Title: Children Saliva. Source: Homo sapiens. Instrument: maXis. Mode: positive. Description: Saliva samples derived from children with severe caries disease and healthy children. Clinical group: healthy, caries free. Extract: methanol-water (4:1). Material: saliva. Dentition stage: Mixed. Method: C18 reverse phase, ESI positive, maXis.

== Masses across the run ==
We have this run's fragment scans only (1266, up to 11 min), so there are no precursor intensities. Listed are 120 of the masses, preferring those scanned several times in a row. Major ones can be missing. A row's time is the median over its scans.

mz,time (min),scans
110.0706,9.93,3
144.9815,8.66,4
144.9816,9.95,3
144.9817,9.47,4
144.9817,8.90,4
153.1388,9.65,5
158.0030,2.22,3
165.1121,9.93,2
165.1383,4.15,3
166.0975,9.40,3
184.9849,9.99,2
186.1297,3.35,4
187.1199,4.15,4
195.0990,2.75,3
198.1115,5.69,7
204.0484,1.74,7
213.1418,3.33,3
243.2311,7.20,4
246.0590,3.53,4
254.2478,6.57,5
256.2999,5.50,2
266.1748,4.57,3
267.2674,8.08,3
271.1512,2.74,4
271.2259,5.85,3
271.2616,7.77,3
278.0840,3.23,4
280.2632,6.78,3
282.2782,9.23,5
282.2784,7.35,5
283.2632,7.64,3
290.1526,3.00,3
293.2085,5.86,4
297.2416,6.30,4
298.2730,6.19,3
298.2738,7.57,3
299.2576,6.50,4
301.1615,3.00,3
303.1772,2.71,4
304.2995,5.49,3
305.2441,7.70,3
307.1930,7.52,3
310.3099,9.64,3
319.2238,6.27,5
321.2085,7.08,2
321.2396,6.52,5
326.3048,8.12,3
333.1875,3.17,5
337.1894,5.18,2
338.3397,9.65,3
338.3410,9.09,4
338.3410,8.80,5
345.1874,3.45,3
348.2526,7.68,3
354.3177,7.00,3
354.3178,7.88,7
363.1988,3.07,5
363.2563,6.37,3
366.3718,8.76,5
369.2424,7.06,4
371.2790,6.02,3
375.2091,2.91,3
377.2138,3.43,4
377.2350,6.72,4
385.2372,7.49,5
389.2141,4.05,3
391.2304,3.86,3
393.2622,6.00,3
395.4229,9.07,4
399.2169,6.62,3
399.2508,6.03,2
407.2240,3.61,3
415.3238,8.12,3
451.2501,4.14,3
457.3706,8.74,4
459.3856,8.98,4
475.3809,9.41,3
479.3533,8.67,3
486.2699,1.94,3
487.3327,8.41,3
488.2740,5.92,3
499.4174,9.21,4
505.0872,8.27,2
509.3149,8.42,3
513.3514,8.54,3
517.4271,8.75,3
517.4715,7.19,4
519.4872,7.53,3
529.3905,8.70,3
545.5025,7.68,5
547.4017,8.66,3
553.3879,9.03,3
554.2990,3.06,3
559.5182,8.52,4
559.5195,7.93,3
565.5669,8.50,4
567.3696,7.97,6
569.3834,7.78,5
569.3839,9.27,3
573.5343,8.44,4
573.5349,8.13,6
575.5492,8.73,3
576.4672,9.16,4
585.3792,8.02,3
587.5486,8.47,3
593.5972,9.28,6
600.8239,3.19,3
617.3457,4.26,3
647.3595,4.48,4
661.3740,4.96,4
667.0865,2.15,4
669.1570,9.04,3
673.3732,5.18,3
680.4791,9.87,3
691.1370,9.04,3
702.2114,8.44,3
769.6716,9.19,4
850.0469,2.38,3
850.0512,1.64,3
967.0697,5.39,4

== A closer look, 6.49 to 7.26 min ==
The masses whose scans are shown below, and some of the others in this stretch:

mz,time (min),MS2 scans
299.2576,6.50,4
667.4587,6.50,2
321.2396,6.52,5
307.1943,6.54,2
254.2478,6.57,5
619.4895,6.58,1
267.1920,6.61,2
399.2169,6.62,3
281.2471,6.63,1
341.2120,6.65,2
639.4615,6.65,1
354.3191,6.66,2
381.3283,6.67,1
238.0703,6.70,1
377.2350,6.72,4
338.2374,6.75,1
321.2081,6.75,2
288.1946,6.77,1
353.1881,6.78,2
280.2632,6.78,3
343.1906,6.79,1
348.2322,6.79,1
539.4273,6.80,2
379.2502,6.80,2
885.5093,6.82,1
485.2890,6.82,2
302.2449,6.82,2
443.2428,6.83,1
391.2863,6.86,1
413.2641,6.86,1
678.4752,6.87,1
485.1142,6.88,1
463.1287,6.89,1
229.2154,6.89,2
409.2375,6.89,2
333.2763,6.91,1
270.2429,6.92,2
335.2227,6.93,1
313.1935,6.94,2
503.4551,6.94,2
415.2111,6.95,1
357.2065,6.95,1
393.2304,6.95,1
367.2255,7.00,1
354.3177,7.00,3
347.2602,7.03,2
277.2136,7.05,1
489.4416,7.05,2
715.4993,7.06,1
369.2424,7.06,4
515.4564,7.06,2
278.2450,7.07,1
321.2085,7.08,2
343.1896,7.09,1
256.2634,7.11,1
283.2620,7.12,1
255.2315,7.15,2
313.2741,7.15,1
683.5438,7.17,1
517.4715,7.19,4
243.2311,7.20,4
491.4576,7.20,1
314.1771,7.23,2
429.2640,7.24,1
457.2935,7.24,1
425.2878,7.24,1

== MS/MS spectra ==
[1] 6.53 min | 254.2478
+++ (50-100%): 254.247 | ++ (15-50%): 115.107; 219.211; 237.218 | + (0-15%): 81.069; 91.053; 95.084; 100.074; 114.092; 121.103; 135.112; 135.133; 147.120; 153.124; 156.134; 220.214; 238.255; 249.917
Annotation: Tentative composition C16H32NO+.

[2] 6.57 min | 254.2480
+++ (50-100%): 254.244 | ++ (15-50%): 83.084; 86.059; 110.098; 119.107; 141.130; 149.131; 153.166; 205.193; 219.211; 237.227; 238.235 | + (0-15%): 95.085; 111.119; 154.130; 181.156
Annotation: Mass differences fit H2O + NH3 to 219.211. Small ions: 95.085 C7H11+. No confident formula. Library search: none.

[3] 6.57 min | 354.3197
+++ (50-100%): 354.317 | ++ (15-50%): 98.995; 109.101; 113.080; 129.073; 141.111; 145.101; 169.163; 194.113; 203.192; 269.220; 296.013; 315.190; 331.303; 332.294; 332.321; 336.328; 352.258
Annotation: Small ions: 145.101 C11H13+, 109.101 C8H13+. No confident formula. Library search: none.

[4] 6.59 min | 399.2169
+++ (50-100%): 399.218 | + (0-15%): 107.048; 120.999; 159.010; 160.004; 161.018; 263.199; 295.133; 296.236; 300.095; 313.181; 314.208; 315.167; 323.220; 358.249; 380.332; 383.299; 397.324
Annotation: Tentative composition C24H31O5+. A better scan would help confirm this.

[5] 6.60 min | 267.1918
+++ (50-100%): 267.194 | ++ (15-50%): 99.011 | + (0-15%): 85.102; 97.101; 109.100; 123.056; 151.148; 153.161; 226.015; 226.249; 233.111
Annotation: Small ions: 97.101 C7H13+, 85.102 C6H13+. No confident formula. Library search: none.

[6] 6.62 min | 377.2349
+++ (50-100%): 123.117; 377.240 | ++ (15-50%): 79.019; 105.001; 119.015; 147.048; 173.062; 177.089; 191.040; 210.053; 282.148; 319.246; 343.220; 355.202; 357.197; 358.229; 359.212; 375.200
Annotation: Small ions: 123.117 C9H15+, 79.019 C5H3O+. No confident formula. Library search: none.

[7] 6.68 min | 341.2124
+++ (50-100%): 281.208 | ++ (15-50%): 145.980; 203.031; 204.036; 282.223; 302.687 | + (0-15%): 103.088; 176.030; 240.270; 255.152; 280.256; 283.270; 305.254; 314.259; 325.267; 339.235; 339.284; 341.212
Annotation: Tentative composition C22H29O3+. A better scan would help confirm this. Some main peaks are unassigned, so the spectrum may be mixed.

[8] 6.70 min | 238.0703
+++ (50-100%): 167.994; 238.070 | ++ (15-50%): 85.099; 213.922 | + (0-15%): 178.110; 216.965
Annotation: Formula candidates: C11H12NO5+, score 0.28. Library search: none.

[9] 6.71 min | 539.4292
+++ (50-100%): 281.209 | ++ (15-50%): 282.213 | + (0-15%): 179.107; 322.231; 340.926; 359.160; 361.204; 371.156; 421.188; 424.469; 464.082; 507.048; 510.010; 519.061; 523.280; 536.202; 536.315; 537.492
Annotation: Ion C30H60NaO6+, likely [2M+Na]+ of C15H30O3; structure open. Another ion of the same compound would help confirm this.
Peaks:
  179.107: C11H15O2+

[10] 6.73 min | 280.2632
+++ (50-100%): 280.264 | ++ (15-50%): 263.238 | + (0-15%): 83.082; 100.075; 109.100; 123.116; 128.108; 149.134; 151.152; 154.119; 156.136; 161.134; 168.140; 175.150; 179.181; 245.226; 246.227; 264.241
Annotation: Tentatively the lipid FA 18:2 amide (C18H33NO, [M+H]+).
Peaks:
  280.264: C18H34NO+ precursor
  263.238: C18H31O+ (loss of NH3)
  245.226: C18H29+ (loss of H2O + NH3)
  128.108: C7H14NO+
  123.116: C9H15+
  109.100: C8H13+
  100.075: C5H10NO+

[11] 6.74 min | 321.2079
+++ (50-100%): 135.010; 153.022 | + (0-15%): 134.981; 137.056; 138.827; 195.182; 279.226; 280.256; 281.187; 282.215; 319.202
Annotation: Tentative composition C19H29O4+. Some main peaks are unassigned, so the spectrum may be mixed.

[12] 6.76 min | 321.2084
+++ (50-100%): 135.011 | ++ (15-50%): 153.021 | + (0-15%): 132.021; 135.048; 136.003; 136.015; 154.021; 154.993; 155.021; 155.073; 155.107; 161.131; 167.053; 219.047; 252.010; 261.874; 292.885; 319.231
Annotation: Tentative composition C16H33O4S+.
Possible structures for C16H32O4S [M+H]+ (probability):
  3-dodecylsulfonyl-2-methylpropanoic acid, CCCCCCCCCCCCS(=O)(=O)CC(C)C(=O)O 7%
  4-dodecylsulfonylbutanoic acid, CCCCCCCCCCCCS(=O)(=O)CCCC(=O)O 6%
  something else 87%
Peaks:
  167.053: C9H11OS+
  161.131: C12H17+
  155.107: C9H15O2+
  153.021: C4H9O4S+
  135.048: C5H11O2S+
  135.011: C4H7O3S+

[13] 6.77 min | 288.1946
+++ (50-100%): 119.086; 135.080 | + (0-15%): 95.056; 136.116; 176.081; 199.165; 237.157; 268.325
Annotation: Small ions: 119.086 C9H11+. Formula candidates: C18H26NO2+, score 0.34. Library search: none.

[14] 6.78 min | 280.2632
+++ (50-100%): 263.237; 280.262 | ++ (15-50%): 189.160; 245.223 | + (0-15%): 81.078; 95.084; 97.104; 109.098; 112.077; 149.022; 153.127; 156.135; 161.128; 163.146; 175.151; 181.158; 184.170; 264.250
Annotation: Tentatively the lipid FA 18:2 amide (C18H33NO, [M+H]+).

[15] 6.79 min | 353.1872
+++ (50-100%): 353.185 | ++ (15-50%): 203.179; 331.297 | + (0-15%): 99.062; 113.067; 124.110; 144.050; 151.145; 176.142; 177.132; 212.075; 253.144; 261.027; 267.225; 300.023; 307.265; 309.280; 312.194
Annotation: Tentative composition C21H25N2O3+.

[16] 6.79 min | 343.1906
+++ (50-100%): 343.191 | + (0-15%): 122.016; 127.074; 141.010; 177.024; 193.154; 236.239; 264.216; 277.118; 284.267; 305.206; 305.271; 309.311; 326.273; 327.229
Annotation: Tentative composition C16H32NaO4S+. Another ion of the same compound would help confirm this.

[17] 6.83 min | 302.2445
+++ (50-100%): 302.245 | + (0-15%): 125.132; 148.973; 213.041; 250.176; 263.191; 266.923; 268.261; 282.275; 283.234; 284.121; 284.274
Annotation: Appears at about the same time as scan 10, and together they fit one molecule, C18H33NO, as [M+H]+ there and [M+Na]+ here. The ion is then C18H33NNaO+.

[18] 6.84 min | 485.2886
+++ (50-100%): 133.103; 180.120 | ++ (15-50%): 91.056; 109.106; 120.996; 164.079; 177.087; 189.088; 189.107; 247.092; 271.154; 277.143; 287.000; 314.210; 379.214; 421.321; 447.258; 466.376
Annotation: Tentative composition C29H41O6+. A better scan would help confirm this. Some main peaks are unassigned, so the spectrum may be mixed.

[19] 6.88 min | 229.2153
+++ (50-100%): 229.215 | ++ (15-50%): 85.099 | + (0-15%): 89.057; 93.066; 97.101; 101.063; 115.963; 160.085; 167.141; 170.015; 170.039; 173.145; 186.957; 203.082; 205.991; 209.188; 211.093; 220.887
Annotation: Composition C14H29O2+; not identified further. A better scan would help confirm this.

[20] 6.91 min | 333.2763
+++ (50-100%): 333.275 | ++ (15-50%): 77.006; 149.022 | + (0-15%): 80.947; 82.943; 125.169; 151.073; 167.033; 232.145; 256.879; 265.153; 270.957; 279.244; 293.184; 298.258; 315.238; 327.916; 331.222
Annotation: Mass differences fit 3 H2O to 279.244. No confident formula. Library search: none.

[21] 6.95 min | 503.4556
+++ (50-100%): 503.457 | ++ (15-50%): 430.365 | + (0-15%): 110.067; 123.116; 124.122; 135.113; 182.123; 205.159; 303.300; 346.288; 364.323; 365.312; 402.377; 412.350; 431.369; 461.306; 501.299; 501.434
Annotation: Formula candidates: C32H59N2O2+, score 0.61. If right, neutral C32H58N2O2, [M+H]+. If C32H59N2O2+: assigned product ions: 430.365 C28H48NO2+, 364.323 C23H42NO2+, 303.300 C17H39N2O2+, 205.159 C14H21O+, 135.113 C5H15N2O2+, 123.116 C9H15+. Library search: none.

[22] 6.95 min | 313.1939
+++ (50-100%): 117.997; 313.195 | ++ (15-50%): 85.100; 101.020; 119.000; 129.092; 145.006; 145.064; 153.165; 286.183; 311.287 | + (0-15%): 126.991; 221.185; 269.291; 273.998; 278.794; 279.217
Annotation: Mass differences fit HCN to 286.183. Small ions: 153.165 C11H21+, 85.100 C6H13+. No confident formula. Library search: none.

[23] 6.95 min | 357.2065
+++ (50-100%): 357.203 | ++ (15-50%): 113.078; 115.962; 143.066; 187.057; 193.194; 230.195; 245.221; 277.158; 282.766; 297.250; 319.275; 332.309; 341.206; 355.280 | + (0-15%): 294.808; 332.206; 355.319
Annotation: Tentative composition C20H30NaO4+. Another ion of the same compound would help confirm this. Some main peaks are unassigned, so the spectrum may be mixed.

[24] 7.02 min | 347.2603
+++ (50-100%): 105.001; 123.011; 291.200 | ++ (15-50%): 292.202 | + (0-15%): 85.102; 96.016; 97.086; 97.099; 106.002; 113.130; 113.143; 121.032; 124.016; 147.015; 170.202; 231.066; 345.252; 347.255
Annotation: Ion C19H39O3S+, likely [M+H]+ of C19H38O3S; structure open.
Peaks:
  291.200: C15H31O3S+ (loss of C4H8)
  123.011: C3H7O3S+
  121.032: C4H9O2S+
  105.001: C3H5O2S+
  85.102: C6H13+

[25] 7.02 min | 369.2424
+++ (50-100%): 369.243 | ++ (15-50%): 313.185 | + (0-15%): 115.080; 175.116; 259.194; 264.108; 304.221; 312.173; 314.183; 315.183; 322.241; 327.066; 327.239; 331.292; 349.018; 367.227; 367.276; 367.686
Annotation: Comes out with scan 24, and the two masses fit one molecule, C19H38O3S, as [M+H]+ there and [M+Na]+ here. The ion is then C19H38NaO3S+.

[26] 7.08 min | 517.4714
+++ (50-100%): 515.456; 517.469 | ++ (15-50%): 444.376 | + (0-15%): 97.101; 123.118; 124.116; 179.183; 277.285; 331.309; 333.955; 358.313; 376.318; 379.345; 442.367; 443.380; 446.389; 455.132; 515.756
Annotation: Small ions: 97.101 C7H13+. Formula candidates: C33H61N2O2+, score 0.11. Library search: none.

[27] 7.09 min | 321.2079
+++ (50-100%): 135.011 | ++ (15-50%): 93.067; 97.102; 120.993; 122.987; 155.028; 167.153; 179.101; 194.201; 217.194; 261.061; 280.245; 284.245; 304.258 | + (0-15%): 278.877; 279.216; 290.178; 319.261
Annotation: Composition C16H33O4S+; not identified further. A better scan would help confirm this.

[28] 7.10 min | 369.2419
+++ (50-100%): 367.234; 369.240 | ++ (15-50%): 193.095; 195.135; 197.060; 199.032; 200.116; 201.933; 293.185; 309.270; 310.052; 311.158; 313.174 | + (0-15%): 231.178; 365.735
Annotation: Appears at about the same time as scan 24, and the two masses fit one molecule, C19H38O3S, as [M+H]+ there and [M+Na]+ here. The ion is then C19H38NaO3S+.

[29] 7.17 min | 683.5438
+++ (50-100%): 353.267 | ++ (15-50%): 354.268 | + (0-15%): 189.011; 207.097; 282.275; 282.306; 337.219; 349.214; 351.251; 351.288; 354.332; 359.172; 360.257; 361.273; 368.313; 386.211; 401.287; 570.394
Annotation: Tentative composition C38H76NaO8+. Another ion of the same compound would help confirm this.
Peaks:
  401.287: C20H42NaO6+

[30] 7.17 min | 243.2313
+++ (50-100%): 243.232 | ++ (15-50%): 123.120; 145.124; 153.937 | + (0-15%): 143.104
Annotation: Tentative composition C15H31O2+.

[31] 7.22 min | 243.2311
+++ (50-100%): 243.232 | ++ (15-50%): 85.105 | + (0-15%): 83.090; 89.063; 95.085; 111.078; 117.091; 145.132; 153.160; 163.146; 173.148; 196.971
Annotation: Composition C15H31O2+; not identified further.

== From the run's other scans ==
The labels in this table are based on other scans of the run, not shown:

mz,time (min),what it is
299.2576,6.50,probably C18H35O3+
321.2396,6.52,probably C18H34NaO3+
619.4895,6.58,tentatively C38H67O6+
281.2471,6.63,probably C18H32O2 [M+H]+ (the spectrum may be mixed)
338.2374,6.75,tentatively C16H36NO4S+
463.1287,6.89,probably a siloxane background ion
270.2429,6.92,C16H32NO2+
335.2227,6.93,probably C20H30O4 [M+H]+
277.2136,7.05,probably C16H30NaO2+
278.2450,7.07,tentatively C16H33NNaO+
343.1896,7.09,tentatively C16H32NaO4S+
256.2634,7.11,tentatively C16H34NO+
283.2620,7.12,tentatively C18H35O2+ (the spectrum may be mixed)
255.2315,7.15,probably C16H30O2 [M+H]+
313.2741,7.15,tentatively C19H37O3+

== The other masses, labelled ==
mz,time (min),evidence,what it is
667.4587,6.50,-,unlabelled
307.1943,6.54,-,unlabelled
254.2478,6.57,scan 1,tentatively C16H32NO+
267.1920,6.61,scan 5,unlabelled
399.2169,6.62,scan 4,tentatively C24H31O5+
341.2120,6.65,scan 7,tentatively C22H29O3+ (the spectrum may be mixed)
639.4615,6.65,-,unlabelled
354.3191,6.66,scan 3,unlabelled
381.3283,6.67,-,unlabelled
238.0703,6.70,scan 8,unlabelled
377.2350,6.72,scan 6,unlabelled
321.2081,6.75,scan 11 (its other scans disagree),tentatively C19H29O4+ (the spectrum may be mixed)
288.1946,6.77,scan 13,unlabelled
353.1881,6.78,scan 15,tentatively C21H25N2O3+
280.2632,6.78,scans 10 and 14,"tentatively FA 18:2 amide, C18H33NO [M+H]+"
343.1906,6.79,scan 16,tentatively C16H32NaO4S+
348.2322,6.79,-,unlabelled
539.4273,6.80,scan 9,probably C15H30O3 [2M+Na]+
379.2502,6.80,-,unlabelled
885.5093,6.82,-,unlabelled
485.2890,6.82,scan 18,tentatively C29H41O6+ (the spectrum may be mixed)
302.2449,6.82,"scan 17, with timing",probably [M+Na]+ of the molecule that gives 280.2632 (tentatively FA 18:2 amide)
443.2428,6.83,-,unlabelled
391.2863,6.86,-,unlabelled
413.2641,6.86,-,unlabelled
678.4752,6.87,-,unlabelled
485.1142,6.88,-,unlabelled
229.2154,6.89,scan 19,probably C14H29O2+
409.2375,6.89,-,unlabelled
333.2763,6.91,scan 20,unlabelled
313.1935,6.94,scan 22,unlabelled
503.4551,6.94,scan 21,unlabelled
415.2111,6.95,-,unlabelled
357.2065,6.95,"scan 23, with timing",probably [M+Na]+ of the molecule that gives 335.2227 (C20H30O4)
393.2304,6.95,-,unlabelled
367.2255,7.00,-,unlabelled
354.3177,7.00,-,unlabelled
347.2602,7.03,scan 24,probably C19H38O3S [M+H]+
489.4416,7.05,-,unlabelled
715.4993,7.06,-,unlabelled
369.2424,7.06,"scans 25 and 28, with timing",probably [M+Na]+ of the molecule that gives 347.2602 (C19H38O3S)
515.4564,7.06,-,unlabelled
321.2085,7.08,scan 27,probably C16H33O4S+
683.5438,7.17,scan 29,tentatively C38H76NaO8+
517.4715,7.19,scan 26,unlabelled
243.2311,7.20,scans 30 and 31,tentatively C15H31O2+
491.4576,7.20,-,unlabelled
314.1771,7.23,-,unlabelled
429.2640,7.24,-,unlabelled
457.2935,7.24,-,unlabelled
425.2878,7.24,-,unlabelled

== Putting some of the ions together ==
- At 6.78 min, 2 masses probably come from one molecule, tentatively FA 18:2 amide (C18H33NO): 280.2632 [M+H]+ and 302.2449 [M+Na]+.
- At 6.93 min, 2 masses probably come from one molecule, C20H30O4: 335.2227 [M+H]+ and 357.2065 [M+Na]+.
- At 7.03 min, 2 masses probably come from one molecule, C19H38O3S: 347.2602 [M+H]+ and 369.2424 [M+Na]+.